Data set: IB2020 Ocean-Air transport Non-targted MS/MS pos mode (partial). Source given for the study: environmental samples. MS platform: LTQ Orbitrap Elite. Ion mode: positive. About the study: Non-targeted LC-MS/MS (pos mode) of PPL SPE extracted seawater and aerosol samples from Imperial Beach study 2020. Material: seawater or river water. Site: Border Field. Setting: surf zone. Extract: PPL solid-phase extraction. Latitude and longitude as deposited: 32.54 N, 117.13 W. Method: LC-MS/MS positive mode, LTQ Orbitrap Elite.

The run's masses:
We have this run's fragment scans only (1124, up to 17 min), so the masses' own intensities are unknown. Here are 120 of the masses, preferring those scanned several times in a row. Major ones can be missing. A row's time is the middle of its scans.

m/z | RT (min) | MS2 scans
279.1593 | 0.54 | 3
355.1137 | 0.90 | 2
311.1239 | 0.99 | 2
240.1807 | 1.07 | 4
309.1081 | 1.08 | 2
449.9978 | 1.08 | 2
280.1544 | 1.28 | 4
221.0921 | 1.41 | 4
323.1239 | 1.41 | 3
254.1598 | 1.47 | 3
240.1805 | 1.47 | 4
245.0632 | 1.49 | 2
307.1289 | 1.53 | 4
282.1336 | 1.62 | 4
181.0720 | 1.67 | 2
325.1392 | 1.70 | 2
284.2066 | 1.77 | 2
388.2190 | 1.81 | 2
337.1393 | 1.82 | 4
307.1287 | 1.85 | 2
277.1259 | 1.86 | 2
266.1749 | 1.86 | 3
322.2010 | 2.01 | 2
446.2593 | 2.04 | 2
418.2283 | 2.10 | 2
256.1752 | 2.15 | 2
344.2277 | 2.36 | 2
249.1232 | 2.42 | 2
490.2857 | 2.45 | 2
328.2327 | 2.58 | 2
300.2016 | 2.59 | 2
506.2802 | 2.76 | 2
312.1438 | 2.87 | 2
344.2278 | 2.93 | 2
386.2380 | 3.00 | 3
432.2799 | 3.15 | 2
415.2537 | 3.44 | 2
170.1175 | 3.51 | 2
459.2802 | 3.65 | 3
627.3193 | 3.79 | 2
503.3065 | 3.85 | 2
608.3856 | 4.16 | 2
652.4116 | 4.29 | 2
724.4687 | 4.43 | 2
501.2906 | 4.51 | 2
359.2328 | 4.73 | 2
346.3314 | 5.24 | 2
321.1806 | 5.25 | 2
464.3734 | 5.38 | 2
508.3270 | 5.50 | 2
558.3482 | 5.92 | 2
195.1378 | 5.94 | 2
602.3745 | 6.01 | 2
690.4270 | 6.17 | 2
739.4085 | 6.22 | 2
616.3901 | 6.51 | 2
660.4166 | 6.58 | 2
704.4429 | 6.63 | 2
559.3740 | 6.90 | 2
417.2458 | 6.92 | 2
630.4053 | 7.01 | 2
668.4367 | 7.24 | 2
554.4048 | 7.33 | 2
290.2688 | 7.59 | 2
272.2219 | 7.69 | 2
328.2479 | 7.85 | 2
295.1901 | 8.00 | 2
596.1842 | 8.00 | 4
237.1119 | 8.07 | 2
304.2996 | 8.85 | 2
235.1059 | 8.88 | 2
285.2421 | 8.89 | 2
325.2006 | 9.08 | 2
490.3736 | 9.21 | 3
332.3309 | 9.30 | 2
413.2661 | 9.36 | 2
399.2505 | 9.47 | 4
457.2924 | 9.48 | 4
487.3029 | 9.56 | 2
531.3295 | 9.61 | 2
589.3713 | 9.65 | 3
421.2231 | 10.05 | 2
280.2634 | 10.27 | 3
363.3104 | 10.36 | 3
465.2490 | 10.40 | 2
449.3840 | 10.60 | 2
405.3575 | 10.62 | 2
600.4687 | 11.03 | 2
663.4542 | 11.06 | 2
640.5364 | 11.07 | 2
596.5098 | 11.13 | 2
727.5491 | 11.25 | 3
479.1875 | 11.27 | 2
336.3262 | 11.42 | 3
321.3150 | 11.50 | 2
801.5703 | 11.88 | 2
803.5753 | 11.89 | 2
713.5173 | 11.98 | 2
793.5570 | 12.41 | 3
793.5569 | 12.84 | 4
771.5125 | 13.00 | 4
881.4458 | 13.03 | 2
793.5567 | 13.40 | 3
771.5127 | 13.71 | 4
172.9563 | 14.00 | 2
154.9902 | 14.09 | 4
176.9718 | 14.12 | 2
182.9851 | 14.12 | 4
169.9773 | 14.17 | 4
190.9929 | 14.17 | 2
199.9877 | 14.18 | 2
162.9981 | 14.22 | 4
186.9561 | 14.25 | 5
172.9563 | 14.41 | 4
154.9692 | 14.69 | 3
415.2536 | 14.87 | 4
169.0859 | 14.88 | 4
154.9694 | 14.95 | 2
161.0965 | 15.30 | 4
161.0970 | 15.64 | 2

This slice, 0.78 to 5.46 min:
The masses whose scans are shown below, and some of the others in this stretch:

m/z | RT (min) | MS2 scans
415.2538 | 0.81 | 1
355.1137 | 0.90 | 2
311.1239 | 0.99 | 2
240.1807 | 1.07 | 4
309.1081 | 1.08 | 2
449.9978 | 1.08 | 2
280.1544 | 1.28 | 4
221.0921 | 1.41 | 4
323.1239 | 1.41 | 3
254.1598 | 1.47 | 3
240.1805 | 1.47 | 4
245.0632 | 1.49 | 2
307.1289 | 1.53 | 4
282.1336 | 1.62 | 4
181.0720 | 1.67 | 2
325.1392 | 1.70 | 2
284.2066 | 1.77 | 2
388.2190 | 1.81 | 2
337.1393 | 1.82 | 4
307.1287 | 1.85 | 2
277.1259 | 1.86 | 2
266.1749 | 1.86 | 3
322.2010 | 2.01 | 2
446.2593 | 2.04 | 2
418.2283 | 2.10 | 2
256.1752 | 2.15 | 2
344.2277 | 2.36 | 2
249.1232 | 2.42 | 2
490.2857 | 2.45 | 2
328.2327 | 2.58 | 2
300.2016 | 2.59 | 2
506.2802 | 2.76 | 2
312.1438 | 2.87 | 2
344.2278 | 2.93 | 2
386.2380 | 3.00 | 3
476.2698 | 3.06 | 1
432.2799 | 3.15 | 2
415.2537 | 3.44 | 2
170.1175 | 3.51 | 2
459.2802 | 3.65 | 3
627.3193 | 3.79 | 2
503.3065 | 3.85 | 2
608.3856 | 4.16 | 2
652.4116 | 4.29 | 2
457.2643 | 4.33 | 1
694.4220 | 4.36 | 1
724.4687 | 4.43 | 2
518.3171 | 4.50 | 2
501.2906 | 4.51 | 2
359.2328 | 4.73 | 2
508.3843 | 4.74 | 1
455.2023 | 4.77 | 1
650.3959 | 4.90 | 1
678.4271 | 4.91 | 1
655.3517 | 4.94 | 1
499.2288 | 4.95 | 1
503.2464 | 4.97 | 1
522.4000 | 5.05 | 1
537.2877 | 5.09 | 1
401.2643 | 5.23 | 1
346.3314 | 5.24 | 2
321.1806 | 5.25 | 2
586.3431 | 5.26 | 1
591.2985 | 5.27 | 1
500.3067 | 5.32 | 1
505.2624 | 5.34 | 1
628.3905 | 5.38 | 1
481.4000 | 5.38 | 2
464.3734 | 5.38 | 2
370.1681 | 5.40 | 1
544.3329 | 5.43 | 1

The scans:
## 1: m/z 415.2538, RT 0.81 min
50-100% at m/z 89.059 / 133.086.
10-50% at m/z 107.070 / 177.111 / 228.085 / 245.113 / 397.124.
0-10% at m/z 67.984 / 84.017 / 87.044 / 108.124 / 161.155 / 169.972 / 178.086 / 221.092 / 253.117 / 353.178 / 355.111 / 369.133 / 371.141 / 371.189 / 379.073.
Low-mass fragments fit 107.070 C4H11O3+, 89.059 C4H9O2+, 87.044 C4H7O2+.

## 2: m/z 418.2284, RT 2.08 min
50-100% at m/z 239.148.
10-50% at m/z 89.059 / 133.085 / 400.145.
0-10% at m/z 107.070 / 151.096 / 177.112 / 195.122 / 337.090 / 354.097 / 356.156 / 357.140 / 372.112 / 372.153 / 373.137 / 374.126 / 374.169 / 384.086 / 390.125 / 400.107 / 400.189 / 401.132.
Ion C16H36NO11+, likely [M+NH4]+ of C16H32O11; structure open. Estimated probability 0.95. Class: Organooxygen compounds.
Ranked candidates for C16H32O11 [M+NH4]+: 0.20 OCCOCCOCCOCCOCCOC1OC(CO)C(O)C(O)C1O (in silico); 0.80 not listed
Peak formulas, by exact mass: 89.059: C4H9O2+; 151.096: C6H15O4+; 177.112: C8H17O4+; 195.122: C8H19O5+; 239.148: C10H23O6+

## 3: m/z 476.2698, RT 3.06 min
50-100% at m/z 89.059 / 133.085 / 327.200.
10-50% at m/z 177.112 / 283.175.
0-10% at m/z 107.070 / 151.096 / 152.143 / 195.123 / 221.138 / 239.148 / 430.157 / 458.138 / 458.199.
Ion C19H42NO12+, likely [M+NH4]+ of C19H38O12; structure open. Estimated probability 0.78.
Ranked candidates for C19H38O12 [M+NH4]+: 0.14 OCCOCCOCCOCCOCCOCCOCCOC1OCC(O)C(O)C1O (in silico); 0.03 OCCOCCOCCOCCOCCOCCOCCOC1OC(CO)C(O)C1O (in silico); 0.83 not listed
Peak formulas, by exact mass: 89.059: C4H9O2+; 107.070: C4H11O3+; 177.112: C8H17O4+; 221.138: C10H21O5+; 239.148: C10H23O6+; 283.175: C12H27O7+; 327.200: C14H31O8+

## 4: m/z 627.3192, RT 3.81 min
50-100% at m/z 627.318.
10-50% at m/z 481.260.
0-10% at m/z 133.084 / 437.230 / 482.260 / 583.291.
Ion formula probably C26H52NaO15+. Another ion of the same compound would help confirm this. Estimated probability 0.81.
Peak formulas, by exact mass: 481.260: C20H42NaO11+; 583.291: C24H48NaO14+ (loss of C2H4O); 627.318: precursor

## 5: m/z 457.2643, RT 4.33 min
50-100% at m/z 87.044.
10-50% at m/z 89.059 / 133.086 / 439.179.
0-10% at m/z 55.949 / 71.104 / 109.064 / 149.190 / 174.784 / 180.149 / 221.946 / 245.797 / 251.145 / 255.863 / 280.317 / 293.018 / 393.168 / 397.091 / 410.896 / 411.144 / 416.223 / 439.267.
Ion C20H41O11+, likely [M+H]+ of C20H40O11; structure open. Estimated probability 0.81. Class: Organooxygen compounds. A better scan would help confirm this.
Ranked candidates for C20H40O11 [M+H]+: 0.16 CC(=O)OCCOCCOCCOCCOCCOCCOCCOCCOCCO (in silico); 0.84 not listed
Peak formulas, by exact mass: 87.044: C4H7O2+; 89.059: C4H9O2+; 109.064: C7H9O+

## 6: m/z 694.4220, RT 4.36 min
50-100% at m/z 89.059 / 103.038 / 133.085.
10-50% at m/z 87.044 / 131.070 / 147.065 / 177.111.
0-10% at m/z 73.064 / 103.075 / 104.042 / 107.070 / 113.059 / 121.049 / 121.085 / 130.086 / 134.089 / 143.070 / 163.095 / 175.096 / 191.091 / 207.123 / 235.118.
Ion C30H64NO16+, likely [M+NH4]+ of C30H60O16; structure open. Estimated probability 0.78.
Peak formulas, by exact mass: 87.044: C4H7O2+; 89.059: C4H9O2+; 103.038: C4H7O3+; 107.070: C4H11O3+; 121.085: C5H13O3+; 131.070: C6H11O3+; 147.065: C6H11O4+; 163.095: C7H15O4+; 175.096: C8H15O4+; 177.111: C8H17O4+; 207.123: C9H19O5+

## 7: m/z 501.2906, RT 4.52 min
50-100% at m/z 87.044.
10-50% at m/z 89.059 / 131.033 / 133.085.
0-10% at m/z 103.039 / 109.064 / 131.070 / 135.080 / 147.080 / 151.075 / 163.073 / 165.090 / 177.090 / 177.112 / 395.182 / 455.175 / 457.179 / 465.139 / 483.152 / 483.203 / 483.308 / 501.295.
Ion C22H45O12+, likely [M+H]+ of C22H44O12; structure open. Estimated probability 0.76.
Ranked candidates for C22H44O12 [M+H]+: 0.19 COC(=O)CCOCCOCCOCCOCCOCCOCCOCCOCCOCCO; 0.09 CC(=O)OCCOCCOCCOCCOCCOCCOCCOCCOCCOCCO (in silico); 0.72 not listed
Peak formulas, by exact mass: 87.044: C4H7O2+; 89.059: C4H9O2+; 103.039: C4H7O3+; 131.033: C5H7O4+

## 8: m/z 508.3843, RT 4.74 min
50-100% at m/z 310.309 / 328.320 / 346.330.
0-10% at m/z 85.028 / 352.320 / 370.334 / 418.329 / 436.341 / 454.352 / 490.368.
Tentatively the lipid HexSPB 20:0;O3 (C26H53NO8, [M+H]+). Estimated probability 0.82.
Peak formulas, by exact mass: 310.309: C20H40NO+; 328.320: C20H42NO2+; 346.330: C20H44NO3+; 436.341: C26H46NO4+; 454.352: C26H48NO5+ (loss of 3 H2O)

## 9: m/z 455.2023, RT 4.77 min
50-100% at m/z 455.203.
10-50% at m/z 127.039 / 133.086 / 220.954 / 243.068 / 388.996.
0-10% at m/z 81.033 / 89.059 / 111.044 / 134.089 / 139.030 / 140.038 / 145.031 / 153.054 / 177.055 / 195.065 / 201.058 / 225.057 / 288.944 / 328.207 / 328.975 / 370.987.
Low-mass fragments fit 153.054 C8H9O3+, 127.039 C6H7O3+, 111.044 C6H7O2+, 89.059 C4H9O2+, 81.033 C5H5O+.

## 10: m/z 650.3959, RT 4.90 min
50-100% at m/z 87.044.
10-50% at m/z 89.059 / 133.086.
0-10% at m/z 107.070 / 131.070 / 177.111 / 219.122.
[M+NH4]+ of C28H56O15, probably CC(=O)OCCOCCOCCOCCOCCOCCOCCOCCOCCOCCOCCOCCOCCO. Estimated probability 0.75. Class: Carboxylic acids and derivatives.
Ranked candidates for C28H56O15 [M+NH4]+: 0.75 CC(=O)OCCOCCOCCOCCOCCOCCOCCOCCOCCOCCOCCOCCOCCO; 0.25 not listed
Peak formulas, by exact mass: 87.044: C4H7O2+; 89.059: C4H9O2+; 131.070: C6H11O3+; 177.111: C8H17O4+

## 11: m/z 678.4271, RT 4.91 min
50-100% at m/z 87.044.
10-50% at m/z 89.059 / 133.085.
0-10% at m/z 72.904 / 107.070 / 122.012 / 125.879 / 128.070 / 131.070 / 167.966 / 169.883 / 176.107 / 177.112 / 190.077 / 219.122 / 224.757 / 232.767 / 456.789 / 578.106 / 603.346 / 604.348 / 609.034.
Ion C30H64NO15+, likely [M+NH4]+ of C30H60O15; structure open. Estimated probability 0.75.
Ranked candidates: 0.17 C=COCCOCCOCCOCCOCCOCCOCCOCCOCCOCCOCCOCCOCCOCCO as [M+NH4]+; 0.11 CCOCCOCCOCCOCCOCCOCCOCCOCCOCCOCCOCCOCCOCCOC(C)=O as [M+NH4]+ (in silico); 0.08 NCCOCCOCCOCCOCCOCCOCCOCCOCCOCCOCCOCCOCCOCCOCCO as [M+H]+; 0.03 CC(C)(C)OC(=O)COCCOCCOCCOCCOCCOCCOCCOCCOCCOCCOCCOCCO as [M+NH4]+; 0.61 not listed
Peak formulas, by exact mass: 87.044: C4H7O2+; 89.059: C4H9O2+; 131.070: C6H11O3+; 177.112: C8H17O4+

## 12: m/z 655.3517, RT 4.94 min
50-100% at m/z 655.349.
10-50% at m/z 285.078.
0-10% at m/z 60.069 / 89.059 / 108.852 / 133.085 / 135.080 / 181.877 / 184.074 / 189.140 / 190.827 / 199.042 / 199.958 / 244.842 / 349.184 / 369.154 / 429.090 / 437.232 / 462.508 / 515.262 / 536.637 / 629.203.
Appears at about the same time as scan 10, and the two masses fit one molecule, C28H56O15, as [M+NH4]+ there and [M+Na]+ here. The ion is then C28H56NaO15+.

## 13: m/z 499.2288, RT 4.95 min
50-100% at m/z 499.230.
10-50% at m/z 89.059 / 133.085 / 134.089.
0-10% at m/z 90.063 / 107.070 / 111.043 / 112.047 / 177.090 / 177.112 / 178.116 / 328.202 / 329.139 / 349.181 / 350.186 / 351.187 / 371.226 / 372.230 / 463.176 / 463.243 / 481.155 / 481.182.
Low-mass fragments fit 111.043 C6H7O2+, 107.070 C4H11O3+, 89.059 C4H9O2+.

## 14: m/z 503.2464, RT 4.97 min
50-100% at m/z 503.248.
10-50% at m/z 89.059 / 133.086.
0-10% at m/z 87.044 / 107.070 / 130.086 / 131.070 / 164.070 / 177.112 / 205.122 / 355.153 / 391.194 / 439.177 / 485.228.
Low-mass fragments fit 131.070 C6H11O3+, 107.070 C4H11O3+, 89.059 C4H9O2+, 87.044 C4H7O2+.

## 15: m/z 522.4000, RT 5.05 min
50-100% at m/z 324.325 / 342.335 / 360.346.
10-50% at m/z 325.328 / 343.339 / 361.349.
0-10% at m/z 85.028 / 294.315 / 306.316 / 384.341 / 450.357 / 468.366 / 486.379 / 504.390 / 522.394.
Tentatively the lipid HexSPB 21:0;O3 (C27H55NO8, [M+H]+). Estimated probability 0.71.
Peak formulas, by exact mass: 294.315: C20H40N+; 324.325: C21H42NO+; 342.335: C21H44NO2+; 360.346: C21H46NO3+; 450.357: C27H48NO4+; 468.366: C27H50NO5+ (loss of 3 H2O); 522.394: precursor

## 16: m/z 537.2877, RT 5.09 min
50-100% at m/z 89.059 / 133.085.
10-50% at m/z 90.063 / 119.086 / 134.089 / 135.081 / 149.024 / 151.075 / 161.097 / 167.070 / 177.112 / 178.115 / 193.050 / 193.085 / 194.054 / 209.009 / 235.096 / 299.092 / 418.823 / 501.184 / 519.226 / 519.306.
Low-mass fragments fit 151.075 C9H11O2+, 119.086 C9H11+, 89.059 C4H9O2+.

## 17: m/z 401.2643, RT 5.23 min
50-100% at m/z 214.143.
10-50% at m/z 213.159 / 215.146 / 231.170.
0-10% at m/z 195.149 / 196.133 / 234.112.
[M+H]+ of C20H36N2O6; best candidate, uncertain: 9-[2-(8-carboxyoctanoylamino)ethylamino]-9-oxononanoic acid, O=C(O)CCCCCCCC(=O)NCCNC(=O)CCCCCCCC(=O)O. Estimated probability 0.50. Class: Fatty Acyls.
Ranked candidates for C20H36N2O6 [M+H]+: 0.50 9-[2-(8-carboxyoctanoylamino)ethylamino]-9-oxononanoic acid, O=C(O)CCCCCCCC(=O)NCCNC(=O)CCCCCCCC(=O)O; 0.50 not listed
Peak formulas, by exact mass: 196.133: C11H18NO2+; 213.159: C11H21N2O2+; 214.143: C11H20NO3+; 231.170: C11H23N2O3+

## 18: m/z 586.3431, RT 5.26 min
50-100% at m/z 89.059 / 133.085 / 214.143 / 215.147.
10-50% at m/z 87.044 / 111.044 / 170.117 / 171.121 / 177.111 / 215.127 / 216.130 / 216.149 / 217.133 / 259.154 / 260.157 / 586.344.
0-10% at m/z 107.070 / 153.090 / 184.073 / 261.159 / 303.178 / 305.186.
Ion formula probably C26H52NO13+. Estimated probability 0.63.
Peak formulas, by exact mass: 87.044: C4H7O2+; 89.059: C4H9O2+; 107.070: C4H11O3+; 111.044: C6H7O2+; 153.090: C9H13O2+; 170.117: C9H16NO2+; 177.111: C8H17O4+; 214.143: C11H20NO3+; 215.127: C11H19O4+; 259.154: C13H23O5+; 586.344: precursor

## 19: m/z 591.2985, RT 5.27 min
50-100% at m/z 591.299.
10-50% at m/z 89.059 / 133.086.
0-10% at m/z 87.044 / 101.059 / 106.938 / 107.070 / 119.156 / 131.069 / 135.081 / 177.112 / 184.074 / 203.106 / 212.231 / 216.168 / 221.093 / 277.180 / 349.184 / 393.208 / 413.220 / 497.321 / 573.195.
Low-mass fragments fit 107.070 C4H11O3+, 89.059 C4H9O2+, 87.044 C4H7O2+.

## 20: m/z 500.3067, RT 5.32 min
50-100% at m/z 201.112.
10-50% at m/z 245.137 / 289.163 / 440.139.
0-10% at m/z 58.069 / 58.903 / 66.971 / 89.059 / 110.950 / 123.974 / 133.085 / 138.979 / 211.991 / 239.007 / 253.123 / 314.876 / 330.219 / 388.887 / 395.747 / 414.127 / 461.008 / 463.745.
Low-mass fragments fit 89.059 C4H9O2+.

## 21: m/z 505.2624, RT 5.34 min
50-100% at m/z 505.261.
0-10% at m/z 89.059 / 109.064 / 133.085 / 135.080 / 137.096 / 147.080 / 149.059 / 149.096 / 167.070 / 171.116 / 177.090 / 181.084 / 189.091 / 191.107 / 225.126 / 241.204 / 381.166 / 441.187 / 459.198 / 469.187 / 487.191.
Ion C22H42NaO11+, likely [M+Na]+ of C22H42O11; structure open. Another ion of the same compound would help confirm this. Estimated probability 0.75.
Peak formulas, by exact mass: 89.059: C4H9O2+; 109.064: C7H9O+; 135.080: C9H11O+; 137.096: C9H13O+; 147.080: C10H11O+; 149.059: C9H9O2+; 149.096: C10H13O+; 167.070: C9H11O3+; 171.116: C13H15+; 177.090: C11H13O2+; 181.084: C10H13O3+; 189.091: C12H13O2+; 191.107: C12H15O2+; 225.126: C16H17O+; 505.261: precursor

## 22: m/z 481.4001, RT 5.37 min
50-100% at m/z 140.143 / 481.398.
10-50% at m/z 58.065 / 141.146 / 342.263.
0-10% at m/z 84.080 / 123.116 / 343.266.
Ion C28H53N2O4+, likely [M+H]+ of C28H52N2O4; structure open. Estimated probability 0.99. Class: Fatty Acyls.
Peak formulas, by exact mass: 58.065: C3H8N+; 123.116: C9H15+; 140.143: C9H18N+; 342.263: C19H36NO4+; 481.398: precursor

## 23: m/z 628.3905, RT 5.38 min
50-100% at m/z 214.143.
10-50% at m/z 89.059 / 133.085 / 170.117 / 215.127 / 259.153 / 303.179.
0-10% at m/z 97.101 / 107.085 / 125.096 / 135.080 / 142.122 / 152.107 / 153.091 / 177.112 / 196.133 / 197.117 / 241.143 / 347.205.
Candidate ion formulas, none certain: C29H58NO13+, score 0.67. Under C29H58NO13+: peaks explained: 303.179 C15H27O6+, 259.153 C13H23O5+, 241.143 C13H21O4+, 215.127 C11H19O4+, 214.143 C11H20NO3+, 197.117 C11H17O3+, 170.117 C9H16NO2+, 153.091 C9H13O2+, 135.080 C9H11O+, 125.096 C8H13O+, 89.059 C4H9O2+.

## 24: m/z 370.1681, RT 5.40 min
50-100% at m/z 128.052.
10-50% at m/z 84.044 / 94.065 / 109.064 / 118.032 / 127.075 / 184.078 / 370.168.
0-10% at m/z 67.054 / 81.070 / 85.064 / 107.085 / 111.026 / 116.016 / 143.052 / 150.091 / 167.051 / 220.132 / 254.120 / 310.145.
Ion C18H28NO5S+, likely [M+H]+ of C18H27NO5S; structure open. Estimated probability 0.84.
Peak formulas, by exact mass: 67.054: C5H7+; 84.044: C4H6NO+; 94.065: C6H8N+; 109.064: C7H9O+; 118.032: C4H8NOS+; 127.075: C7H11O2+; 128.052: C6H10NS+; 167.051: C9H11OS+; 184.078: C9H14NOS+; 220.132: C13H18NO2+; 254.120: C13H20NO2S+; 310.145: C16H24NO3S+ (loss of C2H4O2); 370.168: precursor

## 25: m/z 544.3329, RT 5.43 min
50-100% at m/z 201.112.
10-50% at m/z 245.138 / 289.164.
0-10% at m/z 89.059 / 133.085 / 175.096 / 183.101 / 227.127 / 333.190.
[M+NH4]+ of C24H46O12; best candidate, uncertain: O=C(CCCCCCC(=O)OCCOCCOCCOCCO)OCCOCCOCCOCCO. Estimated probability 0.62. Class: Fatty Acyls.
Ranked candidates for C24H46O12 [M+NH4]+: 0.62 O=C(CCCCCCC(=O)OCCOCCOCCOCCO)OCCOCCOCCOCCO; 0.38 not listed
Peak formulas, by exact mass: 89.059: C4H9O2+; 201.112: C10H17O4+; 245.138: C12H21O5+; 289.164: C14H25O6+

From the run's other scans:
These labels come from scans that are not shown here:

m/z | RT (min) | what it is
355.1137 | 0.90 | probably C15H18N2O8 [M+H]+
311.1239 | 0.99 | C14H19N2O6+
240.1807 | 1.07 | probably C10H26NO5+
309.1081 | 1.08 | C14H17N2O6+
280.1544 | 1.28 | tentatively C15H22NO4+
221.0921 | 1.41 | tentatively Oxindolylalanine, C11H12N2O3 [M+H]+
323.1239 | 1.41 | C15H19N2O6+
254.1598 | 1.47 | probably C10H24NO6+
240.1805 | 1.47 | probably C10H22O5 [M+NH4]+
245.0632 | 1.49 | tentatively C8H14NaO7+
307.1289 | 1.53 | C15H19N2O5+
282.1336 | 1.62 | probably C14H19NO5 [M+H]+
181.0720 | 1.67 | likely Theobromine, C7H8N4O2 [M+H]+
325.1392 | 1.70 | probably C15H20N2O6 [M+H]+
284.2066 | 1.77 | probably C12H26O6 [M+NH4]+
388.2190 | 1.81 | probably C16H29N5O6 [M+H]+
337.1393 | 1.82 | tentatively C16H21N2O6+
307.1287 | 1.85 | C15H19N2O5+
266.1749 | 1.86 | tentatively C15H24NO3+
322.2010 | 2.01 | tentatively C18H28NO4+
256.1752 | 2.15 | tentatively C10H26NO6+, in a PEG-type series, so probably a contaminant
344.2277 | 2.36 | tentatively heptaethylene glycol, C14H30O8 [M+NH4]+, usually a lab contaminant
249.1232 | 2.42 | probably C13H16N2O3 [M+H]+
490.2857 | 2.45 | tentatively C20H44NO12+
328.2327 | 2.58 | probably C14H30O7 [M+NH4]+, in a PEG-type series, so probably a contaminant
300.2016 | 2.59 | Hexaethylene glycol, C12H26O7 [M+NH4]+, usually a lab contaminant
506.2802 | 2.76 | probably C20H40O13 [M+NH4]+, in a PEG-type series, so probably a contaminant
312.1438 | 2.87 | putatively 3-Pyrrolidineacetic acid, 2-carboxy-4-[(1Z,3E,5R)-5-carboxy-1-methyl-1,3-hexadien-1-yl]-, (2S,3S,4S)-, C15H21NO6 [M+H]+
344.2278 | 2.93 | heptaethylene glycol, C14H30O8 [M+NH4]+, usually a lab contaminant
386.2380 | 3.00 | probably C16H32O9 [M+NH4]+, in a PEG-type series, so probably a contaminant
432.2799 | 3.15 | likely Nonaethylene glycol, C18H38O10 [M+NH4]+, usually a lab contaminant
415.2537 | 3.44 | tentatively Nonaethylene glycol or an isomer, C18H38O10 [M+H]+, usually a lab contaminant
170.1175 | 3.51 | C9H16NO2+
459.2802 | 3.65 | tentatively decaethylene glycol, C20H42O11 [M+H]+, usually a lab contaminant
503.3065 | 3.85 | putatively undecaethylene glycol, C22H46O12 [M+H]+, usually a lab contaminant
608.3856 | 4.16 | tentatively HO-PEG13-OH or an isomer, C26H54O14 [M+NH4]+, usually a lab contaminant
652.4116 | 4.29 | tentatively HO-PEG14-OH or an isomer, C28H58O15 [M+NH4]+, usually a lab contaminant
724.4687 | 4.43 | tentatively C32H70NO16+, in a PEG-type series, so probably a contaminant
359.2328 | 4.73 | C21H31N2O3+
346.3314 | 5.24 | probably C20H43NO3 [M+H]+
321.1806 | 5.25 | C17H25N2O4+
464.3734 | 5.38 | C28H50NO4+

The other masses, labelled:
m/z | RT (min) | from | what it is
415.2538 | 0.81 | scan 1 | unassigned
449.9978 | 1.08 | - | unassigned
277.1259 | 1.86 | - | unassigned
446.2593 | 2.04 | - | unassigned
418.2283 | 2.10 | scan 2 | probably C16H32O11 [M+NH4]+, in a PEG-type series, so probably a contaminant
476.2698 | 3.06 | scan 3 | probably C19H38O12 [M+NH4]+
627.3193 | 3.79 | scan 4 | tentatively C26H52NaO15+
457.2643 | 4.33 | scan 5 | probably C20H40O11 [M+H]+
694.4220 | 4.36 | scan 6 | probably C30H60O16 [M+NH4]+, in a PEG-type series, so probably a contaminant
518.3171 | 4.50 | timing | probably [M+NH4]+ of the molecule that gives 501.2906 (C22H44O12)
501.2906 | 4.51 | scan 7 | probably C22H44O12 [M+H]+
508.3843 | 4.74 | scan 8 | tentatively HexSPB 20:0;O3, C26H53NO8 [M+H]+
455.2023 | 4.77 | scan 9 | unassigned
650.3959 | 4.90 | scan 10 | likely CC(=O)OCCOCCOCCOCCOCCOCCOCCOCCOCCOCCOCCOCCOCCO, C28H56O15 [M+NH4]+, usually a lab contaminant
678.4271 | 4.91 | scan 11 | probably C30H60O15 [M+NH4]+
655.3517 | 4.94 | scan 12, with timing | probably [M+Na]+ of the molecule that gives 650.3959 (C28H56O15), usually a lab contaminant
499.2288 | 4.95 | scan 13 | unassigned
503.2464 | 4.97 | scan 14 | unassigned
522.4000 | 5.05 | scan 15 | tentatively HexSPB 21:0;O3, C27H55NO8 [M+H]+
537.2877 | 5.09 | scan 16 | unassigned
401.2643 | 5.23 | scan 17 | tentatively 9-[2-(8-carboxyoctanoylamino)ethylamino]-9-oxononanoic acid, C20H36N2O6 [M+H]+, usually a lab contaminant
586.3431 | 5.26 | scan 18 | tentatively C26H52NO13+
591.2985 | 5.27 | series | likely an ethoxylated polymer, one of a series 44.026 Da apart in neutral mass
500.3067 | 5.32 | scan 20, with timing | probably [M+NH4]+ of the molecule that gives 505.2624 (C22H42O11)
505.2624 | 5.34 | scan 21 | probably C22H42O11 [M+Na]+
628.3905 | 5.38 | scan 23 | unassigned
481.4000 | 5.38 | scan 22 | probably C28H52N2O4 [M+H]+
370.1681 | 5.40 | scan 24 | probably C18H27NO5S [M+H]+
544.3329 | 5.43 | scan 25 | tentatively O=C(CCCCCCC(=O)OCCOCCOCCOCCO)OCCOCCOCCOCCO, C24H46O12 [M+NH4]+, usually a lab contaminant

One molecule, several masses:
- At 4.51 min, 2 masses probably come from one molecule, C22H44O12: 501.2906 [M+H]+ and 518.3171 [M+NH4]+.
- At 4.90 min, 2 masses probably come from one molecule, likely CC(=O)OCCOCCOCCOCCOCCOCCOCCOCCOCCOCCOCCOCCOCCO (C28H56O15), usually a lab contaminant: 650.3959 [M+NH4]+ and 655.3517 [M+Na]+.
- At 5.34 min, 2 masses probably come from one molecule, C22H42O11: 505.2624 [M+Na]+ and 500.3067 [M+NH4]+.